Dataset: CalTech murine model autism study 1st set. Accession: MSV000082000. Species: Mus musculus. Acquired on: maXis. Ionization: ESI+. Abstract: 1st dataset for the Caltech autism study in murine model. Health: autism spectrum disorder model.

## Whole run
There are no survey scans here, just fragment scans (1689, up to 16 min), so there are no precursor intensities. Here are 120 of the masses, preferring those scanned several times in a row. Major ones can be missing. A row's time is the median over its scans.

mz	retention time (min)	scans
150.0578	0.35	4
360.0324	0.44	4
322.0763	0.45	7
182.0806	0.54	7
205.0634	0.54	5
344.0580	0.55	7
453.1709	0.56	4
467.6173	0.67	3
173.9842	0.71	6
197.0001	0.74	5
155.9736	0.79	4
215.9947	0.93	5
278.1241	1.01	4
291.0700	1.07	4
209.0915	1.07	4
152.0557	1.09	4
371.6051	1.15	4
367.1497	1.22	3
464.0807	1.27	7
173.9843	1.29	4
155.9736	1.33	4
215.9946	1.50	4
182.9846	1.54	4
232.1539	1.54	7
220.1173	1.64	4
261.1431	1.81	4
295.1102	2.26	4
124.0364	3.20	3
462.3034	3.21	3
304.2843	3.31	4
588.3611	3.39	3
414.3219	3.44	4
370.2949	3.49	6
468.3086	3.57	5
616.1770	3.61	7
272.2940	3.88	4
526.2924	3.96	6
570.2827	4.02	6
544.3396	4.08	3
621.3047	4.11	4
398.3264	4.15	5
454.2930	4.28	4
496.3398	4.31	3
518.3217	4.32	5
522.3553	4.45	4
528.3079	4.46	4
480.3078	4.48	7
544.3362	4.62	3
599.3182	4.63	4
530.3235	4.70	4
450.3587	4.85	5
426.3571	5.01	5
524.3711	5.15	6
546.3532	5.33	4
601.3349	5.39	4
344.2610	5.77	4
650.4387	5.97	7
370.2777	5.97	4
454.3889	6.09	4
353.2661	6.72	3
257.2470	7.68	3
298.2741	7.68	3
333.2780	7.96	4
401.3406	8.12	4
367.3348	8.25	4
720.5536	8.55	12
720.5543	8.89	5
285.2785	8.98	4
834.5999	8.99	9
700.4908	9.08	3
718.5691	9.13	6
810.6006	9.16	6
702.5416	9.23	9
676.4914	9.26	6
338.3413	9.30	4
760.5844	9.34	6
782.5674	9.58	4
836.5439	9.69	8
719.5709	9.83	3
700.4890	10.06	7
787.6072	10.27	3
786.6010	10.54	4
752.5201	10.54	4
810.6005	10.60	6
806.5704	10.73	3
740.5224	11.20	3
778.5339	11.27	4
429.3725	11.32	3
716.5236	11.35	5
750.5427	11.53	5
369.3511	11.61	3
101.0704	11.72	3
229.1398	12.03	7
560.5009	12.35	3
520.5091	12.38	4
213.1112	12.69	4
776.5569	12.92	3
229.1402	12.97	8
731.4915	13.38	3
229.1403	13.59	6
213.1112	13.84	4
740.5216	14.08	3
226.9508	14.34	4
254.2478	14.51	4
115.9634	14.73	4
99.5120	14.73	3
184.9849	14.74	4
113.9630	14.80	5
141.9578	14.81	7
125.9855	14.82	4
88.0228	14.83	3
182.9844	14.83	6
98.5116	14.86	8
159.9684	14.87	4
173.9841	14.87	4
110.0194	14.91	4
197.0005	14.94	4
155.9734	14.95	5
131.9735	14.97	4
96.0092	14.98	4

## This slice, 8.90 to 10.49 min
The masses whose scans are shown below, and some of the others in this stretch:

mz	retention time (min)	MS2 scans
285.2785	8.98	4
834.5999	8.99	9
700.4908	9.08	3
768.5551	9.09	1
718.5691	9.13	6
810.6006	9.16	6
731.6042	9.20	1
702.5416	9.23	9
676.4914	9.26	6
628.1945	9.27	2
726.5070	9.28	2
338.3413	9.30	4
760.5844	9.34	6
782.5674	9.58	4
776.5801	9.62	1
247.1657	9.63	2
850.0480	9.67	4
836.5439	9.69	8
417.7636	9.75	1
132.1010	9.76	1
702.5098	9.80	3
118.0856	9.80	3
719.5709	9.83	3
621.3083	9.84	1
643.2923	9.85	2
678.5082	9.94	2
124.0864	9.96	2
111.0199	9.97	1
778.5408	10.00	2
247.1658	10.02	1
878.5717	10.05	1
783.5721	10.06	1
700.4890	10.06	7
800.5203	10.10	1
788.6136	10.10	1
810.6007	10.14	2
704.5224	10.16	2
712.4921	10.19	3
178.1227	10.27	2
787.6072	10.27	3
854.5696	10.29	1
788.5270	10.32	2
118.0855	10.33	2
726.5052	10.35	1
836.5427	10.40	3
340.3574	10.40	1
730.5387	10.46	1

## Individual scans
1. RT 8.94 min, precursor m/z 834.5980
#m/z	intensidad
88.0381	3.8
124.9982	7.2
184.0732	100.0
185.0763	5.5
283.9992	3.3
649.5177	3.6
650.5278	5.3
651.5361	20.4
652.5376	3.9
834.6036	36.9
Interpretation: Fragments are those of a phosphatidylcholine. Mass fits PC 40:6, C48H84NO8P, as [M+H]+. Sum composition; the individual chains are not resolved.

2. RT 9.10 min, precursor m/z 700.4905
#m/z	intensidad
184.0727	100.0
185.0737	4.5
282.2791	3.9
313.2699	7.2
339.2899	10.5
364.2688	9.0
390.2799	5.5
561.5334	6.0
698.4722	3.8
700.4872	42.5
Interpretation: phosphatidylcholine; PC 30:3; C38H70NO8P; [M+H]+. Only the total of carbons and double bonds is known.

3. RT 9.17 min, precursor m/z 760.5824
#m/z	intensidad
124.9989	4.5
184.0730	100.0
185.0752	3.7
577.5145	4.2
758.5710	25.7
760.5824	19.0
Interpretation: phosphatidylcholine; PC 34:1; C42H82NO8P; [M+H]+.

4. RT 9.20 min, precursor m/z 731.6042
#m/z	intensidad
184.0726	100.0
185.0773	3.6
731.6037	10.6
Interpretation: [M+H]+ of SM 36:1;O2, C41H83N2O6P (rule-based lipid annotation). Only the total of carbons and double bonds is known.

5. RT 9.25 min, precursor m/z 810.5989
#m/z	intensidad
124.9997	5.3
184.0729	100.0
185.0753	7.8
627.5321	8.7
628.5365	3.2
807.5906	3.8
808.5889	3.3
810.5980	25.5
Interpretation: Level 3: PC 38:4 | C46H84NO8P | [M+H]+.

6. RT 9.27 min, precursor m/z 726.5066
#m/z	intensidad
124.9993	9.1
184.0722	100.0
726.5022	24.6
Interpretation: Fragments are those of a phosphatidylcholine. Mass fits PC 32:4, C40H72NO8P, as [M+H]+.

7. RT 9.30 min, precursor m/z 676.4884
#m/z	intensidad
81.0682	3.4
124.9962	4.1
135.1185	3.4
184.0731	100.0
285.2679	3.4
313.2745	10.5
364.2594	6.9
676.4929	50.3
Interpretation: [M+H]+ of PC 28:1, C36H70NO8P (rule-based lipid annotation).

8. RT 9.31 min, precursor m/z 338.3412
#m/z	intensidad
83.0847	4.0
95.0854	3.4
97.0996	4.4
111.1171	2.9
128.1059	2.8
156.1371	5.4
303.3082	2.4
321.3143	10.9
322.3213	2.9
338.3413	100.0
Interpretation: Ion C22H44NO+, likely [M+H]+ of C22H43NO; structure open. Class: Fatty Acyls.

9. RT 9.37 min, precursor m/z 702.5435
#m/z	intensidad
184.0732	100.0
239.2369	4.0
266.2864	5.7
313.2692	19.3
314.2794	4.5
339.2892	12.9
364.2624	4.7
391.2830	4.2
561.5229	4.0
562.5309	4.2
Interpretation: Best ion formula, uncertain: C39H77NO7P+. Class: Glycerophospholipids.

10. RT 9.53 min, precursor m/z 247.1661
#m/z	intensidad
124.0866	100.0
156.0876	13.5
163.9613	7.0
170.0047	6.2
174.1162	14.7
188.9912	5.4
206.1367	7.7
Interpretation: Best ion formula, uncertain: C12H19N6+. This scan alone may not settle the call.

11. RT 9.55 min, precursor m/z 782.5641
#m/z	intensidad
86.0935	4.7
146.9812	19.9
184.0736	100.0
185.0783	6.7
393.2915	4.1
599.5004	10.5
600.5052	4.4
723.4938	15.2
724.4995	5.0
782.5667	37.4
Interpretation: Composition C42H82NNaO8P+; not identified further.

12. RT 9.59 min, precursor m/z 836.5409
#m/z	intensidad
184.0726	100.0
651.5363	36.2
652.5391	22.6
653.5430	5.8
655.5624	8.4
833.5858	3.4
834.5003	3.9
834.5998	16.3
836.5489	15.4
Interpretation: Lipid: PS 40:6 (C46H78NO10P, [M+H]+). Only the total of carbons and double bonds is known.

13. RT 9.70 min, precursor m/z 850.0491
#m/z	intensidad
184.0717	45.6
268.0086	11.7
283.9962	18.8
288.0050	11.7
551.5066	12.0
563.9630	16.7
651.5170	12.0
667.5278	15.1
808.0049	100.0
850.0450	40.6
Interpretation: No annotation.

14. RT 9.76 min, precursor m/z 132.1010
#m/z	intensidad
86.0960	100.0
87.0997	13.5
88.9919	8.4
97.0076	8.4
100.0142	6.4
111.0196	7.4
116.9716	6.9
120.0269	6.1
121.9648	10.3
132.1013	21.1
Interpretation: Mass differences fit CH2O2 to 86.0960. Ion C6H14NO2+, likely [M+H]+ of C6H13NO2; structure open. This scan alone may not settle the call.
Chance of each structure for C6H13NO2 [M+H]+:
Leucine, CC(C)CC(N)C(=O)O, p=0.41
Isoleucine, CCC(C)C(N)C(=O)O, p=0.03
not listed, p=0.56

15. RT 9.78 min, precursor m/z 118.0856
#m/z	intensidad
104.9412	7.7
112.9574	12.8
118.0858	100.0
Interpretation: Best ion formula, uncertain: C5H12NO2+. This scan alone may not settle the call.

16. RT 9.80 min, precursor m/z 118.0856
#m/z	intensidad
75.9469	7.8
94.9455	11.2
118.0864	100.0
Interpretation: Composition C5H12NO2+; not identified further. This scan alone may not settle the call.

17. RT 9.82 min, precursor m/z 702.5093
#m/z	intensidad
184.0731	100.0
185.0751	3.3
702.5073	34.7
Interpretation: phosphatidylcholine; PC 30:2; C38H72NO8P; [M+H]+.

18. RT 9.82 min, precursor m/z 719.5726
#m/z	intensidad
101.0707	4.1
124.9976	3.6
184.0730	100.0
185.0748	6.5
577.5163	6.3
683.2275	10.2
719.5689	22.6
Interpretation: Ion C39H80N2O7P+, likely [M+H]+ of C39H79N2O7P; structure open.

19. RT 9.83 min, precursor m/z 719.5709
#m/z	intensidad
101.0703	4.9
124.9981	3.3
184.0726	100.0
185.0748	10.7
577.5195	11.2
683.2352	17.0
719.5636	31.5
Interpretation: Ion C39H80N2O7P+, likely [M+H]+ of C39H79N2O7P; structure open.

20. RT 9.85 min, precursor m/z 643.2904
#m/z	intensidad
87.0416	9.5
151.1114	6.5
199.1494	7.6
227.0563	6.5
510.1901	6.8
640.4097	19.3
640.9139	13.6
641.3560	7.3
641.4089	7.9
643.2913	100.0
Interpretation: Composition C33H50NaO7P2+; not identified further. Another ion of the same compound would help confirm this.

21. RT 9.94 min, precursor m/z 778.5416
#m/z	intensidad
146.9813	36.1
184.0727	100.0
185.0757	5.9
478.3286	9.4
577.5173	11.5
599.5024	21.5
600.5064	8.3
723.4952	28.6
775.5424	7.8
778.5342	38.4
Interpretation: Ion C44H77NO8P+, likely [M+H]+ of C44H76NO8P; structure open. Class: Glycerophospholipids.

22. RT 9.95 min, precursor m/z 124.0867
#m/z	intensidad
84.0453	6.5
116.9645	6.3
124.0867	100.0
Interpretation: Best ion formula, uncertain: C6H10N3+. This scan alone may not settle the call.

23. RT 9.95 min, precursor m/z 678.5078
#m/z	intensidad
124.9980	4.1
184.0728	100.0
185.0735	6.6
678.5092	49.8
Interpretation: Level 3: PC 28:0 | C36H72NO8P | [M+H]+.

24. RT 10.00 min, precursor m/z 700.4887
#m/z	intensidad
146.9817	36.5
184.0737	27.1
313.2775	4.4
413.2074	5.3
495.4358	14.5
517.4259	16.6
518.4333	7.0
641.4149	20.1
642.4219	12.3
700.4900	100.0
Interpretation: Mass differences fit C3H9N to 641.4149. Probably PC 28:0, C36H72NO8P, as [M+Na]+.

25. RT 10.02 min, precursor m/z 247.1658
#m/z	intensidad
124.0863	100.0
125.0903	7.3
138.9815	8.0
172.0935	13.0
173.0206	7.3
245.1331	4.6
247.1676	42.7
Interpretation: Composition C12H19N6+; not identified further. This scan alone may not settle the call.

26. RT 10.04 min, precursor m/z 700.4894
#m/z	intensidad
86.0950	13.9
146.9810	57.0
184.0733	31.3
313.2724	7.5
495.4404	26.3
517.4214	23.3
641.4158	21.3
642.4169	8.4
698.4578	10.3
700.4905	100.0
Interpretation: Mass differences fit C3H9N to 641.4158. Probably PC 28:0, C36H72NO8P, as [M+Na]+.

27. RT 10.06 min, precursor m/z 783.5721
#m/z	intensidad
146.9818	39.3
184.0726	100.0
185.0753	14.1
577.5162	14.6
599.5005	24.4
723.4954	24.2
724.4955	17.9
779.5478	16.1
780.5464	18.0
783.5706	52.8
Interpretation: Mass differences fit C3H9N to 724.4955. Probably PC 36:4, C44H80NO8P, as [M+H]+. What was isolated is the M+1 isotope of that ion.

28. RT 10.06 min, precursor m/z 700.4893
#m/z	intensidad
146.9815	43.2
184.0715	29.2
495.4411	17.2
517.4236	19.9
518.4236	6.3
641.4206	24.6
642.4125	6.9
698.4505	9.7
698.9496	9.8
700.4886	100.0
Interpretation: Probably PC 28:0, C36H72NO8P, as [M+Na]+. This scan alone may not settle the call.

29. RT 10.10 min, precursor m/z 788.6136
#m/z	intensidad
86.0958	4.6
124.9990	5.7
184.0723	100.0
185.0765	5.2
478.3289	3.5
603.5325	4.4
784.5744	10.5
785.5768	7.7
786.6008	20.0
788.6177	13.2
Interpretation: PC 36:1, C44H86NO8P, [M+H]+; phosphatidylcholine by its class-specific fragments.

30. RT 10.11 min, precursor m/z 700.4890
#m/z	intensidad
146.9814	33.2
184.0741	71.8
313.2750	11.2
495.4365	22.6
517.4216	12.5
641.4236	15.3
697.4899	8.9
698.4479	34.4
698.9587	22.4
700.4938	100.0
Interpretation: Unassigned.

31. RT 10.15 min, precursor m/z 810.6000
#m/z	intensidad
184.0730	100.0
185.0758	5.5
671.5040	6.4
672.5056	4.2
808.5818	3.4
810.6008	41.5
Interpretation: Fragments are those of a phosphatidylcholine. Mass fits PC 38:4, C46H84NO8P, as [M+H]+.

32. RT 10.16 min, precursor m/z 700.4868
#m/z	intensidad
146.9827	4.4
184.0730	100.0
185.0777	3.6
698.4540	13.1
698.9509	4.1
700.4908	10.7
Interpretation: Composition C36H72NNaO8P+; not identified further.

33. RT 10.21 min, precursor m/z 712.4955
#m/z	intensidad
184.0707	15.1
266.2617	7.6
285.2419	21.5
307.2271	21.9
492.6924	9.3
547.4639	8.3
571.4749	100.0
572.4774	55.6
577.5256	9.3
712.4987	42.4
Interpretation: Mass differences fit C2H8NO4P to 571.4749.

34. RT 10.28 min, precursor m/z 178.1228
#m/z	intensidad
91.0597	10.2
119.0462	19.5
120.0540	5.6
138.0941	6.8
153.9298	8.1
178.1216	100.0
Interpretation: Composition C11H16NO+; not identified further. This scan alone may not settle the call.

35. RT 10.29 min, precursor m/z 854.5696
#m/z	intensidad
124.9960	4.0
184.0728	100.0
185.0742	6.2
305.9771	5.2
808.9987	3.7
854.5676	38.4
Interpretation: Probably PC 42:10, C50H80NO8P, as [M+H]+.

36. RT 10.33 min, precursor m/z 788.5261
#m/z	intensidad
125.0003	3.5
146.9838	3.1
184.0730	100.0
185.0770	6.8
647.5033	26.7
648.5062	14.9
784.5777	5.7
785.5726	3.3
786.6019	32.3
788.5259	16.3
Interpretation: Composition C45H75NO8P+; not identified further. Class: Glycerophospholipids.

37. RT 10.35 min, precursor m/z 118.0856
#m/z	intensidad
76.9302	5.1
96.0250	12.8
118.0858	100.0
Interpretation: Composition C5H12NO2+; not identified further. This scan alone may not settle the call.

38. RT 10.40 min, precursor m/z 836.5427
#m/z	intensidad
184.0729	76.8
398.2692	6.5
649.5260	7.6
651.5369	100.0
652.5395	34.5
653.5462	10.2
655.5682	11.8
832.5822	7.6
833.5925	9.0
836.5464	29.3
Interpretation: Composition C46H79NO10P+; not identified further.

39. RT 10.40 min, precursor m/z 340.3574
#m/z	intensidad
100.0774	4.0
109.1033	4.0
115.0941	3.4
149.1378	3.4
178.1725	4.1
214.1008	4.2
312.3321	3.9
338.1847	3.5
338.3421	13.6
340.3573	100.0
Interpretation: Unassigned.

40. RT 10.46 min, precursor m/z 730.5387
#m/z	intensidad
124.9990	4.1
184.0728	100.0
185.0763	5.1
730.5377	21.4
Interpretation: [M+H]+ of PC 32:2, C40H76NO8P (rule-based lipid annotation).

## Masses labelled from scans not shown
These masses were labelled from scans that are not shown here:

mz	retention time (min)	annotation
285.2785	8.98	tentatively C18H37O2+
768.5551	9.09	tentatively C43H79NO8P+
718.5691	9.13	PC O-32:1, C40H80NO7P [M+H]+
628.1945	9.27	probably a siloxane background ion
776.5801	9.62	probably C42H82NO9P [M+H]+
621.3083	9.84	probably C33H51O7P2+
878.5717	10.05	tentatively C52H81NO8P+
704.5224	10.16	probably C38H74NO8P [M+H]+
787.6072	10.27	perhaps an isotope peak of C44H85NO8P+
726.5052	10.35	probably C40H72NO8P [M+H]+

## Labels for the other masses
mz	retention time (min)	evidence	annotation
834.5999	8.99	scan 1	PC 40:6, C48H84NO8P [M+H]+
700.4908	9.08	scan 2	PC 30:3, C38H70NO8P [M+H]+
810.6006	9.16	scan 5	PC 38:4, C46H84NO8P [M+H]+
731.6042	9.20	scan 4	SM 36:1;O2, C41H83N2O6P [M+H]+
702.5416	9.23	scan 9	tentatively C39H77NO7P+
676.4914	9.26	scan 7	PC 28:1, C36H70NO8P [M+H]+
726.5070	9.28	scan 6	PC 32:4, C40H72NO8P [M+H]+
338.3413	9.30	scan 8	probably C22H43NO [M+H]+
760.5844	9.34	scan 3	PC 34:1, C42H82NO8P [M+H]+
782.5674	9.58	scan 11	C42H82NNaO8P+
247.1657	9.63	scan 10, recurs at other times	tentatively C12H19N6+ (perhaps background, or a peak's tail)
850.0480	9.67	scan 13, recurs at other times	unknown (perhaps background, or a peak's tail)
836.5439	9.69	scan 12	PS 40:6, C46H78NO10P [M+H]+
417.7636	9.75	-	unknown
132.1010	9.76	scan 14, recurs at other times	probably C6H13NO2 [M+H]+ (perhaps background, or a peak's tail)
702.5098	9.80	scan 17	PC 30:2, C38H72NO8P [M+H]+
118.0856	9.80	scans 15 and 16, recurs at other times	tentatively C5H12NO2+ (perhaps background, or a peak's tail)
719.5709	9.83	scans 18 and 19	probably C39H79N2O7P [M+H]+
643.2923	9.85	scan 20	probably C33H50NaO7P2+
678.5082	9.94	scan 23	PC 28:0, C36H72NO8P [M+H]+
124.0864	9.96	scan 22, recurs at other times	tentatively C6H10N3+ (perhaps background, or a peak's tail)
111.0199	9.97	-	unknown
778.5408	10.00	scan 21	probably C44H76NO8P [M+H]+
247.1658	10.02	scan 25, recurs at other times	probably C12H19N6+ (perhaps background, or a peak's tail)
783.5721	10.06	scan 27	perhaps an isotope peak of C44H81NO8P+
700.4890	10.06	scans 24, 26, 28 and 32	likely PC 28:0, C36H72NO8P [M+Na]+
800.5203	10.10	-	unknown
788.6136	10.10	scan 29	PC 36:1, C44H86NO8P [M+H]+
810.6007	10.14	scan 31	PC 38:4, C46H84NO8P [M+H]+
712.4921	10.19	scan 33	unknown
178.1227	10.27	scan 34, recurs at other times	probably C11H16NO+ (perhaps background, or a peak's tail)
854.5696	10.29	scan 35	likely PC 42:10, C50H80NO8P [M+H]+
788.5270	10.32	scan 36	C45H75NO8P+
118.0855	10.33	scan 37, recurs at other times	probably C5H12NO2+ (perhaps background, or a peak's tail)
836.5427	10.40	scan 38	C46H79NO10P+
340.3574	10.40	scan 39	unknown
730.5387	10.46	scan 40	PC 32:2, C40H76NO8P [M+H]+